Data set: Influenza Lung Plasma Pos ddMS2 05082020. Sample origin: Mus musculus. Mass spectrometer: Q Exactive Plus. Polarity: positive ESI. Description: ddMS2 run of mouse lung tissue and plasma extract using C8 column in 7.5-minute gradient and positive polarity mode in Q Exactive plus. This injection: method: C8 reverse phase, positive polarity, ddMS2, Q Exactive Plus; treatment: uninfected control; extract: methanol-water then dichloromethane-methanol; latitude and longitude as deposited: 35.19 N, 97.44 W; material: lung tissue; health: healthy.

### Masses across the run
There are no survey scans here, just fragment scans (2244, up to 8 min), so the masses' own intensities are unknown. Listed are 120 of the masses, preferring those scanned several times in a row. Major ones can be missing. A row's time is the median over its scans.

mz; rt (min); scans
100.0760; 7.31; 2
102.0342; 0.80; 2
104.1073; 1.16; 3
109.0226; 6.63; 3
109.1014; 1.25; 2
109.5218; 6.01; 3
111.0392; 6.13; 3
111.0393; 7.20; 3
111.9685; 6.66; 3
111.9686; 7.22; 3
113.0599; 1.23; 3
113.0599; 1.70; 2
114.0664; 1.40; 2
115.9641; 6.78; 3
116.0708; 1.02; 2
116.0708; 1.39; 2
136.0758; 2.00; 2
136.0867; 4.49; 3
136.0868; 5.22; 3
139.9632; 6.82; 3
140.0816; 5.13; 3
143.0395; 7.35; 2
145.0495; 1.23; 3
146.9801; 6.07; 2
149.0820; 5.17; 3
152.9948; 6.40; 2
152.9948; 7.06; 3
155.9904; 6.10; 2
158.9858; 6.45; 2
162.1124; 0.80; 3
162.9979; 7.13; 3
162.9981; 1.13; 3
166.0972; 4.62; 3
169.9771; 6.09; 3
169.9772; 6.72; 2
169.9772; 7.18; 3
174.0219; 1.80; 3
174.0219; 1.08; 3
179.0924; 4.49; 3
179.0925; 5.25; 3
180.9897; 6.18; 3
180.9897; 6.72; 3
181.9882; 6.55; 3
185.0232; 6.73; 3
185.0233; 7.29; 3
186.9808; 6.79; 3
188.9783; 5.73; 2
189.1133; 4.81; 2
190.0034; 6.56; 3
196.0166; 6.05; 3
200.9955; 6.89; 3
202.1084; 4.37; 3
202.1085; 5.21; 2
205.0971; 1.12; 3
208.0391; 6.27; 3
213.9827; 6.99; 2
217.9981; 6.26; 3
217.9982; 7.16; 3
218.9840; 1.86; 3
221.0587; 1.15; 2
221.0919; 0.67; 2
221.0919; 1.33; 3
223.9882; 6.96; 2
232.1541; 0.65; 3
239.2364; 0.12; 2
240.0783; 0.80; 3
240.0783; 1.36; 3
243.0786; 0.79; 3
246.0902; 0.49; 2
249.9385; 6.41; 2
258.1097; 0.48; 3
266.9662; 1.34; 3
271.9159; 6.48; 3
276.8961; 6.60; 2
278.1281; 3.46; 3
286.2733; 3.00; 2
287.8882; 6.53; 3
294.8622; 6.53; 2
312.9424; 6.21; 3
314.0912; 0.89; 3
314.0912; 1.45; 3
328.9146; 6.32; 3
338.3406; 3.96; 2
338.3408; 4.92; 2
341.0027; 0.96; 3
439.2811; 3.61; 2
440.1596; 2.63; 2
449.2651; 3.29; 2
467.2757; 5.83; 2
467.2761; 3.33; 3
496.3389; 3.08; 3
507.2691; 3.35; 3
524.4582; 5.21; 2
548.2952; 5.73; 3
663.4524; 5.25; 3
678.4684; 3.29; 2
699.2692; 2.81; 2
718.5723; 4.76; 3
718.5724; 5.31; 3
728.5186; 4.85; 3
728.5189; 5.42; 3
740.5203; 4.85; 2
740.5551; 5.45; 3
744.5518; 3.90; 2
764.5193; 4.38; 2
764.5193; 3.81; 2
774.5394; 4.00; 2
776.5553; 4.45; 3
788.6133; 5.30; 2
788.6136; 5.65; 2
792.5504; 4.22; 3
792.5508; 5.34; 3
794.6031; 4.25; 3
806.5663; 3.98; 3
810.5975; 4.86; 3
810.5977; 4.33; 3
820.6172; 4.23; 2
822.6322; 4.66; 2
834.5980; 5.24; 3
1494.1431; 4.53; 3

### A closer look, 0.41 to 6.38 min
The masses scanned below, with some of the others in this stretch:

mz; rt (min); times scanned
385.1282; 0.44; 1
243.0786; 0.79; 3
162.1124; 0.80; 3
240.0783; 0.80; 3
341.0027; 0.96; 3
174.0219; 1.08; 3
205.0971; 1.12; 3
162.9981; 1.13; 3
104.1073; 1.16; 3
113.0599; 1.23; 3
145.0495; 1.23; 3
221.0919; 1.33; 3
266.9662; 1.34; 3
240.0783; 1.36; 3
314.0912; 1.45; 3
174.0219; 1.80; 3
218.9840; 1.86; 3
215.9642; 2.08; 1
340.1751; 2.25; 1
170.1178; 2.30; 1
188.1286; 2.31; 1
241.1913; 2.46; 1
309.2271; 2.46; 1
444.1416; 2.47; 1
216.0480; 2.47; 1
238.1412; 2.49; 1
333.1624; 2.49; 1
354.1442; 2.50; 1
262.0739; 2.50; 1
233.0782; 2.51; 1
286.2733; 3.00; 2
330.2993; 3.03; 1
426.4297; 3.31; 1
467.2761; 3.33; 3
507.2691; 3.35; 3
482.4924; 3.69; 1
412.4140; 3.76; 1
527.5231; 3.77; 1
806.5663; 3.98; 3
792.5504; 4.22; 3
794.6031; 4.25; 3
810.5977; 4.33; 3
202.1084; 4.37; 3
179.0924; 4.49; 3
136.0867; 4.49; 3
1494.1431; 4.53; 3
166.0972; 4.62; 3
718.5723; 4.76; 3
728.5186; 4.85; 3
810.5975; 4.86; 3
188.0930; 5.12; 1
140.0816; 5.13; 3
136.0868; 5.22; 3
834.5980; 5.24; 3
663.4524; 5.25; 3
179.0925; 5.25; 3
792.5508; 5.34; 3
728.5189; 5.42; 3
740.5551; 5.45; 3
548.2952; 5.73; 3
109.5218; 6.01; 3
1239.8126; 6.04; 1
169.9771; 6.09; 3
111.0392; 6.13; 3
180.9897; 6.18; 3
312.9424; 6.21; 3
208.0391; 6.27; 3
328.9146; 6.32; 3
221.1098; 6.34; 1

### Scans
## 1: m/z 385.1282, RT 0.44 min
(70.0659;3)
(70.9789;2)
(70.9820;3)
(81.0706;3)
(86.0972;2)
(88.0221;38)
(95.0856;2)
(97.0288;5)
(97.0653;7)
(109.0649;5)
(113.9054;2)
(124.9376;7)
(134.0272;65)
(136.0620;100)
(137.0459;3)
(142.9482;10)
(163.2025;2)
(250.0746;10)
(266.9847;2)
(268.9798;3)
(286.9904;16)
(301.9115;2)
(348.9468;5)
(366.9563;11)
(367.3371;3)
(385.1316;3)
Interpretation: C14H20N6O5S, [M+H]+: S-adenosylhomocysteine or an isomer (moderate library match). Nc1ncnc2c1ncn2C1OC(CSCCC(N)C(=O)O)C(O)C1O.
Peaks: 385.1316 C14H21N6O5S+ (precursor) | 250.0746 C9H16NO5S+ | 134.0272 C4H8NO2S+ | 97.0288 C5H5O2+ | 88.0221 C3H6NS+

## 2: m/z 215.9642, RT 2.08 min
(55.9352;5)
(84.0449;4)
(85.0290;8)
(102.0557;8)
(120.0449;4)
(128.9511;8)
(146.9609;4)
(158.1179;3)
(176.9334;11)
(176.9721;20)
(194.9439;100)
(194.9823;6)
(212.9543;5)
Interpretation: Likely inorganic or metal-containing ion. Estimated probability 0.65.

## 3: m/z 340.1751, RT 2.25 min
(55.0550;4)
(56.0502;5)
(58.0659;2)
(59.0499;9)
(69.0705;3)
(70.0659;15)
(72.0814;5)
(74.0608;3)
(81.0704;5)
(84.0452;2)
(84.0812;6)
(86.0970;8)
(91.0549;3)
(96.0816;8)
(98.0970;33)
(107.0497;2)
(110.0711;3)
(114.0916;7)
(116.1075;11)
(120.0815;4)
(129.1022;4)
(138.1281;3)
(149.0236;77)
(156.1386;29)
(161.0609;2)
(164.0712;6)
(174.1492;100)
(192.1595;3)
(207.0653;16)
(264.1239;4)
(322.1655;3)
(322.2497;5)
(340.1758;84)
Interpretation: Likely formula C17H25NO6 ([M+H]+, ion C17H26NO6+). Estimated probability 0.82.
Peaks: 340.1758 C17H26NO6+ (precursor) | 207.0653 C11H11O4+ | 174.1492 C9H20NO2+ | 164.0712 C9H10NO2+ | 156.1386 C9H18NO+ | 149.0236 C8H5O3+ | 120.0815 C8H10N+ | 116.1075 C6H14NO+ | 114.0916 C6H12NO+ | 98.0970 C6H12N+ | 96.0816 C6H10N+ | 86.0970 C5H12N+ | 84.0812 C5H10N+ | 81.0704 C6H9+ | 72.0814 C4H10N+ | 70.0659 C4H8N+ | 59.0499 C3H7O+ | 56.0502 C3H6N+ | 55.0550 C4H7+
Candidates for C17H25NO6 [M+H]+, with the chance of each: CC(O)CN(CC(C)O)CC(C)OC(=O)c1ccccc1C(=O)O (in silico) (0.11) | other (0.89)

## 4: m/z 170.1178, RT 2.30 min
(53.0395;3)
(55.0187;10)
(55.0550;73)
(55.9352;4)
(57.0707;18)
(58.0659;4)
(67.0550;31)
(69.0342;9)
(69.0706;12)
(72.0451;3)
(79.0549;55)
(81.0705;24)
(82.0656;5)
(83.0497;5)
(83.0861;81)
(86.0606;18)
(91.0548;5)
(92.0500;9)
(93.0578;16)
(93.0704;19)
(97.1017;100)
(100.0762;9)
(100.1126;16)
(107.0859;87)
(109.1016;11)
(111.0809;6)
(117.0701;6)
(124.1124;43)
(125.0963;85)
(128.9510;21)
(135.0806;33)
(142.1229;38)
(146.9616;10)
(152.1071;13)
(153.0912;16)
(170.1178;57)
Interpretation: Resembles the [M+H-H2O]+ spectrum of Azelaic acid (O=C(O)CCCCCCCC(=O)O, m/z 171.1016); the precursor differs by +HN -O. Ion formula C9H16NO2+. The scaffold is a hypothesis.
Peaks: 170.1178 C9H16NO2+ (precursor) | 135.0806 C9H11O+ | 125.0963 C8H13O+ | 124.1124 C8H14N+ | 111.0809 C7H11O+ | 107.0859 C8H11+ | 100.1126 C6H14N+ | 97.1017 C7H13+ | 93.0704 C7H9+ | 91.0548 C7H7+ | 86.0606 C4H8NO+ | 83.0861 C6H11+ | 83.0497 C5H7O+ | 82.0656 C5H8N+ | 81.0705 C6H9+ | 79.0549 C6H7+ | 72.0451 C3H6NO+ | 69.0706 C5H9+ | 69.0342 C4H5O+ | 67.0550 C5H7+ | 58.0659 C3H8N+ | 55.0550 C4H7+ | 55.0187 C3H3O+ | 53.0395 C4H5+

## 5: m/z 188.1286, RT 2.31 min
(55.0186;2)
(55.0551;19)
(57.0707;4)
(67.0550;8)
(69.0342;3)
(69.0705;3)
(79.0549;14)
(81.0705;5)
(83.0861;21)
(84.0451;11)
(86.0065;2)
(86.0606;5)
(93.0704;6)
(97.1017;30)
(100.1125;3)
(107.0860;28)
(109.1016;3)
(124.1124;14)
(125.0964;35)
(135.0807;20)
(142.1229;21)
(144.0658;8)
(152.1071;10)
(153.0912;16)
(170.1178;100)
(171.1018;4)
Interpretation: [M+H]+ of C9H17NO3; best candidate, uncertain: 9-amino-9-oxononanoic acid, NC(=O)CCCCCCCC(=O)O. Estimated probability 0.52.
Peaks: 170.1178 C9H16NO2+ | 153.0912 C9H13O2+ | 152.1071 C9H14NO+ | 144.0658 C6H10NO3+ | 142.1229 C8H16NO+ | 135.0807 C9H11O+ | 125.0964 C8H13O+ | 124.1124 C8H14N+ | 107.0860 C8H11+ | 97.1017 C7H13+ | 93.0704 C7H9+ | 86.0606 C4H8NO+ | 84.0451 C4H6NO+ | 83.0861 C6H11+ | 81.0705 C6H9+ | 79.0549 C6H7+ | 67.0550 C5H7+ | 57.0707 C4H9+ | 55.0551 C4H7+
Candidates for C9H17NO3 [M+H]+, with the chance of each: 9-amino-9-oxononanoic acid, NC(=O)CCCCCCCC(=O)O (0.52) | 8-amino-7-oxononanoic acid, CC(N)C(=O)CCCCCC(=O)O (0.07) | 8-amino-2-methyl-8-oxooctanoic acid, CC(CCCCCC(N)=O)C(=O)O (0.05) | other (0.36)

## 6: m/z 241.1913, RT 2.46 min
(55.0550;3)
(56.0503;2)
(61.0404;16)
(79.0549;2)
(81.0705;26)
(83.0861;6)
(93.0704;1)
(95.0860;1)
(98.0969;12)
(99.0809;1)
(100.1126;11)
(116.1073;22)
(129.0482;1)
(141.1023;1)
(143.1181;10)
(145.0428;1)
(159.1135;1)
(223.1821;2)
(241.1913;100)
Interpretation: [M+H]+ of C13H24N2O2; best candidate, uncertain: 1-cyclohexyl-3-(4-hydroxycyclohexyl)urea, O=C(NC1CCCCC1)NC1CCC(O)CC1. Estimated probability 0.64. Likely class: Organooxygen compounds.
Peaks: 241.1913 C13H25N2O2+ (precursor) | 223.1821 C13H23N2O+ | 159.1135 C7H15N2O2+ | 143.1181 C7H15N2O+ | 141.1023 C7H13N2O+ | 116.1073 C6H14NO+ | 100.1126 C6H14N+ | 99.0809 C6H11O+ | 98.0969 C6H12N+ | 83.0861 C6H11+ | 81.0705 C6H9+ | 79.0549 C6H7+ | 56.0503 C3H6N+ | 55.0550 C4H7+
Candidates for C13H24N2O2 [M+H]+, with the chance of each: 1-cyclohexyl-3-(4-hydroxycyclohexyl)urea, O=C(NC1CCCCC1)NC1CCC(O)CC1 (0.64) | other (0.36)

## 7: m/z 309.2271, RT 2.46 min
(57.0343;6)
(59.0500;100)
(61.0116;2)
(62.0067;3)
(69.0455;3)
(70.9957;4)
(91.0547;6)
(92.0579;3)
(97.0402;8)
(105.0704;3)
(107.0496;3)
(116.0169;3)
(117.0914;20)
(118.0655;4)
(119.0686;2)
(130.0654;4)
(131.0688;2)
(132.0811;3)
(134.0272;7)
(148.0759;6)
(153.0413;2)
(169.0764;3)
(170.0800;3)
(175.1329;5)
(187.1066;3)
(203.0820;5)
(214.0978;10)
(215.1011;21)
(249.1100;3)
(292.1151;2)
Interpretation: Likely formula C15H32O6 ([M+H]+, ion C15H33O6+). A better scan would help confirm this. Estimated probability 0.84.
Peaks: 175.1329 C9H19O3+ | 117.0914 C6H13O2+ | 91.0547 C7H7+ | 59.0500 C3H7O+ | 57.0343 C3H5O+

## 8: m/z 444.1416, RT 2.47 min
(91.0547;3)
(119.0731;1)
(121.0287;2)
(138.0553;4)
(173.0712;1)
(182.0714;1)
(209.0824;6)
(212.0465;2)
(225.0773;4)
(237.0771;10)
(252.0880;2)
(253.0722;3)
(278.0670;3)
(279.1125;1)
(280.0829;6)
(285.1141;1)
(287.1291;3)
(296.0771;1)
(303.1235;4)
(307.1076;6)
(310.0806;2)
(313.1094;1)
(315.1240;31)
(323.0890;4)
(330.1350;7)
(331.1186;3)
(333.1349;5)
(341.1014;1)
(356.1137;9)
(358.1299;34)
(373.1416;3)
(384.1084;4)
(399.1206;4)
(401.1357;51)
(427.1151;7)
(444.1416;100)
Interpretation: Likely metal adduct ion. Estimated probability 0.58.

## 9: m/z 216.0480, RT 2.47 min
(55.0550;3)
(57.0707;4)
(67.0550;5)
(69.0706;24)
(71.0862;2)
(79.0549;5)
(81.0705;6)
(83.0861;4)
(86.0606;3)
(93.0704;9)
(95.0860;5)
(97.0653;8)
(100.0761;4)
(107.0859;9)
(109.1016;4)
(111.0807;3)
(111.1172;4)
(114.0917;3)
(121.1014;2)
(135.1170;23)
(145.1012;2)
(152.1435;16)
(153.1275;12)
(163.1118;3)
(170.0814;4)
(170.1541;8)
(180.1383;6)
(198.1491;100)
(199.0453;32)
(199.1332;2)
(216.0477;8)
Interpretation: Composition C12H10NOS+; not identified further. A better scan would help confirm this. Some main peaks are unassigned, so the spectrum may be mixed.

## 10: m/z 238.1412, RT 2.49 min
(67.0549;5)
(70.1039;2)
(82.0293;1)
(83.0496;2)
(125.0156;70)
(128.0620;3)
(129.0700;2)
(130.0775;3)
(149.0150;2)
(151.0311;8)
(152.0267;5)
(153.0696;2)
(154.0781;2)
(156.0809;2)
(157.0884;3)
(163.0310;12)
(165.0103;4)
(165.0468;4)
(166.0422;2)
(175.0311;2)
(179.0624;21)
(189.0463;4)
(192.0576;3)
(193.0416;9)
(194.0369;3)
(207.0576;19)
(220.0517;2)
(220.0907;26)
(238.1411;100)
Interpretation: Composition C11H21NNaO3+; not identified further. Another ion of the same compound would help confirm this.

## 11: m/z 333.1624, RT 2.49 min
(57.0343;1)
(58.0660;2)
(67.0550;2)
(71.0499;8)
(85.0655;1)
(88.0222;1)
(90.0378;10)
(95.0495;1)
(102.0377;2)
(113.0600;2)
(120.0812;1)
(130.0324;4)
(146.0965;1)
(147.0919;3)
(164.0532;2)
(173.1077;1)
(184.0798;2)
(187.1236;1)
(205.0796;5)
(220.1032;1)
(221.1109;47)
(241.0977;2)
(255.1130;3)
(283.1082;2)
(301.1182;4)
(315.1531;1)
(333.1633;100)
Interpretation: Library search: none. Formula candidates: C18H25N2O2S+ 0.89. Top candidate: [M+H]+ of C18H24N2O2S. If C18H25N2O2S+: peaks explained: 255.1130 C15H15N2O2+, 241.0977 C14H13N2O2+, 221.1109 C12H17N2S+, 205.0796 C11H13N2S+, 147.0919 C9H11N2+, 130.0324 C5H8NOS+, 113.0600 C6H9O2+, 90.0378 C3H8NS+, 71.0499 C4H7O+.

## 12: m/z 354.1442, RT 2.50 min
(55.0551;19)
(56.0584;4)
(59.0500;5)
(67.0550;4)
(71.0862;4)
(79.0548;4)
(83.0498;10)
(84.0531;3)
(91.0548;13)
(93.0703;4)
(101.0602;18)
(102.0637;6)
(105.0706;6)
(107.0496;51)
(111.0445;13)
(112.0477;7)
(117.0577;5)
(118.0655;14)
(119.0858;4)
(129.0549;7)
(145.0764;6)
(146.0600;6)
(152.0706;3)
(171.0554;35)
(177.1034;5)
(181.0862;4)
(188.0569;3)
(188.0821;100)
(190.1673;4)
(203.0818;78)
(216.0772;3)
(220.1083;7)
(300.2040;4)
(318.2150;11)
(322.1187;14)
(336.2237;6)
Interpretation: Likely formula C19H19N3O4 ([M+H]+, ion C19H20N3O4+). Estimated probability 0.89.
Peaks: 322.1187 C18H16N3O3+ | 220.1083 C11H14N3O2+ | 203.0818 C11H11N2O2+ | 188.0821 C10H10N3O+ | 181.0862 C10H13O3+ | 177.1034 C10H13N2O+ | 171.0554 C10H7N2O+ | 146.0600 C9H8NO+ | 145.0764 C9H9N2+ | 129.0549 C6H9O3+ | 119.0858 C9H11+ | 118.0655 C8H8N+ | 111.0445 C6H7O2+ | 107.0496 C7H7O+ | 105.0706 C8H9+ | 101.0602 C5H9O2+ | 93.0703 C7H9+ | 91.0548 C7H7+ | 83.0498 C5H7O+ | 71.0862 C5H11+ | 59.0500 C3H7O+ | 55.0551 C4H7+

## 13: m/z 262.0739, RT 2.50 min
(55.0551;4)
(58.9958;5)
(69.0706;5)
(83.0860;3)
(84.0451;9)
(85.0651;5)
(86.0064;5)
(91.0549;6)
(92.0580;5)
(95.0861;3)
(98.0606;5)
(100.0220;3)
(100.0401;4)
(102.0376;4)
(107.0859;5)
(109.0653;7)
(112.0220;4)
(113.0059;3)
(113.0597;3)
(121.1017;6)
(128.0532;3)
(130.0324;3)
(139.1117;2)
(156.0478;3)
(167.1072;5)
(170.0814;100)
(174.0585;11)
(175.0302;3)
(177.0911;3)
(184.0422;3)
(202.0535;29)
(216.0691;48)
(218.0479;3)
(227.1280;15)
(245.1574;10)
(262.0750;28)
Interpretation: Best ion formula, uncertain: C10H16NO5S+. Estimated probability 0.65.
Peaks: 262.0750 C10H16NO5S+ (precursor) | 216.0691 C9H14NO3S+ | 202.0535 C8H12NO3S+ | 174.0585 C7H12NO2S+ | 170.0814 C8H12NO3+ | 167.1072 C10H15O2+ | 121.1017 C9H13+ | 112.0220 C5H6NS+ | 109.0653 C7H9O+ | 107.0859 C8H11+ | 98.0606 C5H8NO+ | 91.0549 C7H7+ | 86.0064 C3H4NS+ | 85.0651 C5H9O+ | 84.0451 C4H6NO+ | 69.0706 C5H9+ | 58.9958 C2H3S+

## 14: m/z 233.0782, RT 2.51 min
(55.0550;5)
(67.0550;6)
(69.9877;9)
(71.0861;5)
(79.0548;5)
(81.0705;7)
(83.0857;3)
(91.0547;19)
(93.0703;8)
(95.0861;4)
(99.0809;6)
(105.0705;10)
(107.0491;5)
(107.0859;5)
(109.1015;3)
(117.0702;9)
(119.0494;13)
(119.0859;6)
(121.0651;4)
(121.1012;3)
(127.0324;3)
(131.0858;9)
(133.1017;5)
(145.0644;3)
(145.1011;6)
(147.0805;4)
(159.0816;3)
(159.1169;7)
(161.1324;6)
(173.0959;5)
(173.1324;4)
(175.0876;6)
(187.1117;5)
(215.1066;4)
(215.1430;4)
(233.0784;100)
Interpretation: Likely formula C11H14O4 ([M+Na]+, ion C11H14NaO4+). Estimated probability 0.92. Likely class: Benzene and substituted derivatives. Another ion of the same compound would help confirm this.
Peaks: 233.0784 C11H14NaO4+ (precursor) | 159.0816 C11H11O+ | 147.0805 C10H11O+ | 145.0644 C10H9O+ | 131.0858 C10H11+ | 121.1012 C9H13+ | 121.0651 C8H9O+ | 119.0859 C9H11+ | 119.0494 C8H7O+ | 117.0702 C9H9+ | 109.1015 C8H13+ | 107.0859 C8H11+ | 107.0491 C7H7O+ | 105.0705 C8H9+ | 99.0809 C6H11O+ | 95.0861 C7H11+ | 93.0703 C7H9+ | 91.0547 C7H7+ | 83.0857 C6H11+ | 81.0705 C6H9+ | 79.0548 C6H7+ | 71.0861 C5H11+ | 67.0550 C5H7+ | 55.0550 C4H7+

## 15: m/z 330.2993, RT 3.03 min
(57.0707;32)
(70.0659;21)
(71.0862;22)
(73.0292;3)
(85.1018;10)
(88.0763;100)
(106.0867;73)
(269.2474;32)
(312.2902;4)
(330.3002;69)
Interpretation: Composition C19H40NO3+; not identified further. Estimated probability 1.00.
Peaks: 330.3002 C19H40NO3+ (precursor) | 106.0867 C4H12NO2+ | 88.0763 C4H10NO+ | 85.1018 C6H13+ | 71.0862 C5H11+ | 70.0659 C4H8N+ | 57.0707 C4H9+

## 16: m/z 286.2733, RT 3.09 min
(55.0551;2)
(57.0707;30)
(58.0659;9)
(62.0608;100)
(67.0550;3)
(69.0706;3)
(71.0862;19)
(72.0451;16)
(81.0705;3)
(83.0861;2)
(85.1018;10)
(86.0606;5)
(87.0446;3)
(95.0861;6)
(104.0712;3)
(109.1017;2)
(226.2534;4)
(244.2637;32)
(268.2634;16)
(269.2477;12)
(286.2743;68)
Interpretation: Level 3: NAE 15:0 | C17H35NO2 | [M+H]+.
Peaks: 286.2743 C17H36NO2+ (precursor) | 269.2477 C17H33O2+ | 244.2637 C15H34NO+ | 226.2534 C15H32N+ | 95.0861 C7H11+ | 86.0606 C4H8NO+ | 85.1018 C6H13+ | 72.0451 C3H6NO+ | 71.0862 C5H11+ | 62.0608 C2H8NO+ | 58.0659 C3H8N+ | 57.0707 C4H9+

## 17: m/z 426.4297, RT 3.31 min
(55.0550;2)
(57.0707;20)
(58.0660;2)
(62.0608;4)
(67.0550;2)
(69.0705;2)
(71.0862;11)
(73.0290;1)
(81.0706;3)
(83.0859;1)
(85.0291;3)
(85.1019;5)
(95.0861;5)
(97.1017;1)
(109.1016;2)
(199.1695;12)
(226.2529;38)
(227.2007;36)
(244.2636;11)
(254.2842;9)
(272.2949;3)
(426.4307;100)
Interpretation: Composition C27H56NO2+; not identified further. Estimated probability 0.99. Likely class: Fatty Acyls.
Peaks: 426.4307 C27H56NO2+ (precursor) | 272.2949 C17H38NO+ | 244.2636 C15H34NO+ | 227.2007 C14H27O2+ | 226.2529 C15H32N+ | 199.1695 C12H23O2+ | 109.1016 C8H13+ | 95.0861 C7H11+ | 85.1019 C6H13+ | 85.0291 C4H5O2+ | 81.0706 C6H9+ | 71.0862 C5H11+ | 69.0705 C5H9+ | 67.0550 C5H7+ | 62.0608 C2H8NO+ | 58.0660 C3H8N+ | 57.0707 C4H9+ | 55.0550 C4H7+

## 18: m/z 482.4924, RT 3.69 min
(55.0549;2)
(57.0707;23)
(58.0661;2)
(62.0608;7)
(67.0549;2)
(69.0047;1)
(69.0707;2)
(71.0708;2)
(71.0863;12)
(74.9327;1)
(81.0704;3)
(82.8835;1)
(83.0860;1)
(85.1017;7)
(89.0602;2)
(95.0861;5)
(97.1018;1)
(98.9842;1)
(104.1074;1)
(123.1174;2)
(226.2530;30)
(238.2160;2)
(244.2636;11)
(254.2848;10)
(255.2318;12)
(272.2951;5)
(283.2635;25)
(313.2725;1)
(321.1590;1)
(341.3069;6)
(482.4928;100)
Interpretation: Composition C31H64NO2+; not identified further. Estimated probability 0.98.
Peaks: 482.4928 C31H64NO2+ (precursor) | 283.2635 C18H35O2+ | 272.2951 C17H38NO+ | 254.2848 C17H36N+ | 244.2636 C15H34NO+ | 226.2530 C15H32N+ | 123.1174 C9H15+ | 104.1074 C5H14NO+ | 97.1018 C7H13+ | 95.0861 C7H11+ | 85.1017 C6H13+ | 83.0860 C6H11+ | 81.0704 C6H9+ | 71.0863 C5H11+ | 69.0707 C5H9+ | 67.0549 C5H7+ | 62.0608 C2H8NO+ | 58.0661 C3H8N+ | 57.0707 C4H9+ | 55.0549 C4H7+

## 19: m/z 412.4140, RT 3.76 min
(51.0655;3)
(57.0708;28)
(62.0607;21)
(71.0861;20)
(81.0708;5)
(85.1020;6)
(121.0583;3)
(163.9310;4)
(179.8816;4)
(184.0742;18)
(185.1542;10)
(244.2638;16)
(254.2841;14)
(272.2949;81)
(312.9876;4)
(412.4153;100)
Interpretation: Best ion formula, uncertain: C26H54NO2+. Estimated probability 0.81.
Peaks: 412.4153 C26H54NO2+ (precursor) | 272.2949 C17H38NO+ | 244.2638 C15H34NO+ | 185.1542 C11H21O2+ | 85.1020 C6H13+ | 81.0708 C6H9+ | 71.0861 C5H11+ | 62.0607 C2H8NO+ | 57.0708 C4H9+

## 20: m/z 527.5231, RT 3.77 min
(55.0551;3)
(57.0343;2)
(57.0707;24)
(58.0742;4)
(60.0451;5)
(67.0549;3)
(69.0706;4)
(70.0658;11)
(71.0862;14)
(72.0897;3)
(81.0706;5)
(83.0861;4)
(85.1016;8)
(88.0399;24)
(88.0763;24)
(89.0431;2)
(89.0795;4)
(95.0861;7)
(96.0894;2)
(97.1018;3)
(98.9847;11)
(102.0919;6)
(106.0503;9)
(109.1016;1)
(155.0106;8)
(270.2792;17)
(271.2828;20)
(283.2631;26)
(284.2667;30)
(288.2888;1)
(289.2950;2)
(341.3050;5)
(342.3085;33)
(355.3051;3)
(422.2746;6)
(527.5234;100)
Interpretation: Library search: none. No formula scored well. Fragments with one fitting formula: 106.0503 C3H8NO3+, 102.0919 C5H12NO+, 97.1018 C7H13+, 95.0861 C7H11+, 88.0763 C4H10NO+, 88.0399 C3H6NO2+, 85.1016 C6H13+, 83.0861 C6H11+, 81.0706 C6H9+, 71.0862 C5H11+, 70.0658 C4H8N+, 69.0706 C5H9+, 67.0549 C5H7+, 60.0451 C2H6NO+, 57.0707 C4H9+, 57.0343 C3H5O+, 55.0551 C4H7+. Often a marker: 70.0658 (proline immonium); isomers are possible.

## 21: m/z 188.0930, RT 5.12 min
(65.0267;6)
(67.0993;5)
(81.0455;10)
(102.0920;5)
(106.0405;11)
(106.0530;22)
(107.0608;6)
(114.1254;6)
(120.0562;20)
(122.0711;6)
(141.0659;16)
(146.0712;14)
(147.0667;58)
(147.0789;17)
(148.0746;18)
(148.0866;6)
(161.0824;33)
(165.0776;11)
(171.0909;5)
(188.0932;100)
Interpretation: Composition C9H10N5+; not identified further. Estimated probability 0.98.
Peaks: 188.0932 C9H10N5+ (precursor) | 161.0824 C8H9N4+ | 148.0866 C8H10N3+ | 148.0746 C7H8N4+• | 147.0789 C8H9N3+• | 147.0667 C7H7N4+ | 146.0712 C8H8N3+ | 122.0711 C6H8N3+ | 120.0562 C6H6N3+ | 107.0608 C6H7N2+ | 106.0530 C6H6N2+• | 106.0405 C5H4N3+ | 81.0455 C4H5N2+

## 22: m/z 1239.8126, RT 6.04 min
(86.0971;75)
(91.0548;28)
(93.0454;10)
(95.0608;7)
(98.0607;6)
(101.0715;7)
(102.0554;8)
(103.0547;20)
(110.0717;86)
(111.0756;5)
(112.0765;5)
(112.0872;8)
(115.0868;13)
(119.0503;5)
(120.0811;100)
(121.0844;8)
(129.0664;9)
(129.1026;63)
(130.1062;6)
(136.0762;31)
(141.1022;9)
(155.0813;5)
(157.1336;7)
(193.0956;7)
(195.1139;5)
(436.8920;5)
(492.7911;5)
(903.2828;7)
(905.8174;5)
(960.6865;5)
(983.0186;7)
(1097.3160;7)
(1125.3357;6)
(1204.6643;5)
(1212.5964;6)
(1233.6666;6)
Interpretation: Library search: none. No formula scored well. Fragments with one fitting formula: 136.0762 C8H10NO+, 129.1026 C6H13N2O+, 129.0664 C5H9N2O2+, 120.0811 C8H10N+, 115.0868 C5H11N2O+, 112.0872 C5H10N3+, 112.0765 C6H10NO+, 110.0717 C5H8N3+, 103.0547 C8H7+, 102.0554 C4H8NO2+, 101.0715 C4H9N2O+, 98.0607 C5H8NO+, 95.0608 C5H7N2+, 93.0454 C5H5N2+, 91.0548 C7H7+, 86.0971 C5H12N+. Often a marker: 136.0762 (tyrosine immonium), 120.0811 (phenylalanine immonium), 110.0717 (histidine immonium); isomers are possible.

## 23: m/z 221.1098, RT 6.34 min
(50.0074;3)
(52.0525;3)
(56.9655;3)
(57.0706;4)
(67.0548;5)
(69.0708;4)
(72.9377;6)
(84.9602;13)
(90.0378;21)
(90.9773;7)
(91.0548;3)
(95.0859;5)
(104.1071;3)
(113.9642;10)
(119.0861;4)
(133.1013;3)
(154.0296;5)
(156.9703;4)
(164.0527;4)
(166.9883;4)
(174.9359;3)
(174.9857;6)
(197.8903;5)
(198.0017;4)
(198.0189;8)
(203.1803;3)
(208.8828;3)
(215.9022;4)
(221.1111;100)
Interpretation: [M+H]+ of C12H16N2S, probably Xylazine, Cc1cccc(C)c1NC1=NCCCS1.

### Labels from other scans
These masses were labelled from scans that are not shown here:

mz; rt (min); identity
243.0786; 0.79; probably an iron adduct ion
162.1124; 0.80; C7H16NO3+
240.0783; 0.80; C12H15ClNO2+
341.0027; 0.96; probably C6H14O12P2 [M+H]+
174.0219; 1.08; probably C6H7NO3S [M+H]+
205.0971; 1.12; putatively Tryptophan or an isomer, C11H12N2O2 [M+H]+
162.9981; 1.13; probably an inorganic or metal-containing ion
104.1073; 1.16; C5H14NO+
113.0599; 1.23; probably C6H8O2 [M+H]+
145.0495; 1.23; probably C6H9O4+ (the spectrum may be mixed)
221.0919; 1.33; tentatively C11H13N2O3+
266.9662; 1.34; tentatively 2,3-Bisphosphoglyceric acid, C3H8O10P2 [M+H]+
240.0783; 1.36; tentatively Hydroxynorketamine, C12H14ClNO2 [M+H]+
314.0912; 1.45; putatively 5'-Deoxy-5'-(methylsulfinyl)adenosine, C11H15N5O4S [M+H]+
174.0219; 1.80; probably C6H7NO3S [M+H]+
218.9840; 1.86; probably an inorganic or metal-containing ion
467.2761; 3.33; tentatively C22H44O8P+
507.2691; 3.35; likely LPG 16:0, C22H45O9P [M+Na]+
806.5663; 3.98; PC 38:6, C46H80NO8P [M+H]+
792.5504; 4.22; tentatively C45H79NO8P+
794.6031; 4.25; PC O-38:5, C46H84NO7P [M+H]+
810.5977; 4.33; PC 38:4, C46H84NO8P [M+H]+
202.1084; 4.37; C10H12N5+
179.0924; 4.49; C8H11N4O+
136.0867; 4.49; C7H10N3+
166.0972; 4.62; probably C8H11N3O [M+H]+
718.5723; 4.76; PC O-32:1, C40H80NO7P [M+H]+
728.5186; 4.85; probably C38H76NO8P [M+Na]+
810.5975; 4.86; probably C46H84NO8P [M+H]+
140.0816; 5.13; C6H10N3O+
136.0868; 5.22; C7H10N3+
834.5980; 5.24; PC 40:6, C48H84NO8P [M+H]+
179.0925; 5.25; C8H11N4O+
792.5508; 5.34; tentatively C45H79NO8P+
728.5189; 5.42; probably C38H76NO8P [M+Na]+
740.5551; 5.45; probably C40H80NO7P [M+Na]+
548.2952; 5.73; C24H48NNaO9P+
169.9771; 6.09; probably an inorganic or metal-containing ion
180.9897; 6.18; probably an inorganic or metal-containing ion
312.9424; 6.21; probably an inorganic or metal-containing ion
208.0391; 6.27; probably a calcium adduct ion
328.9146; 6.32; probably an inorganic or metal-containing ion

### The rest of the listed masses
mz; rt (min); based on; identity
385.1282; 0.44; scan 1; tentatively S-adenosylhomocysteine or an isomer, C14H20N6O5S [M+H]+
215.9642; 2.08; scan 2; probably an inorganic or metal-containing ion
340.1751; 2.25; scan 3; probably C17H25NO6 [M+H]+
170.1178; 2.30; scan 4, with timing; probably [M+H-H2O]+ of the molecule that gives 188.1286 (tentatively 9-amino-9-oxononanoic acid)
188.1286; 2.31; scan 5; tentatively 9-amino-9-oxononanoic acid, C9H17NO3 [M+H]+
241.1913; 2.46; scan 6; tentatively 1-cyclohexyl-3-(4-hydroxycyclohexyl)urea, C13H24N2O2 [M+H]+
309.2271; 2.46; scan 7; probably C15H32O6 [M+H]+
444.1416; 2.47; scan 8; probably a metal adduct ion
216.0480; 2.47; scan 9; probably C12H10NOS+ (the spectrum may be mixed)
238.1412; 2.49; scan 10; probably C11H21NNaO3+
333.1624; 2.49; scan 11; no label
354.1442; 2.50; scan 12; probably C19H19N3O4 [M+H]+
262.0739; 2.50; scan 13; tentatively C10H16NO5S+
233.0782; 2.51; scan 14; probably C11H14O4 [M+Na]+
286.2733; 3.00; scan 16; NAE 15:0, C17H35NO2 [M+H]+
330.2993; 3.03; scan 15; C19H40NO3+
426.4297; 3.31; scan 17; C27H56NO2+
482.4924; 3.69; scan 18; C31H64NO2+
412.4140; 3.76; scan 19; tentatively C26H54NO2+
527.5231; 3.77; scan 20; no label
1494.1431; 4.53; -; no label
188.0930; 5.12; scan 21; C9H10N5+
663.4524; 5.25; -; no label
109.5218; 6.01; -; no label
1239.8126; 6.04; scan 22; no label
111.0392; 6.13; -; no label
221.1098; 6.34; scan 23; likely Xylazine, C12H16N2S [M+H]+

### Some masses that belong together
- At 2.31 min, 2 masses probably come from one molecule, tentatively 9-amino-9-oxononanoic acid (C9H17NO3): 188.1286 [M+H]+ and 170.1178 [M+H-H2O]+.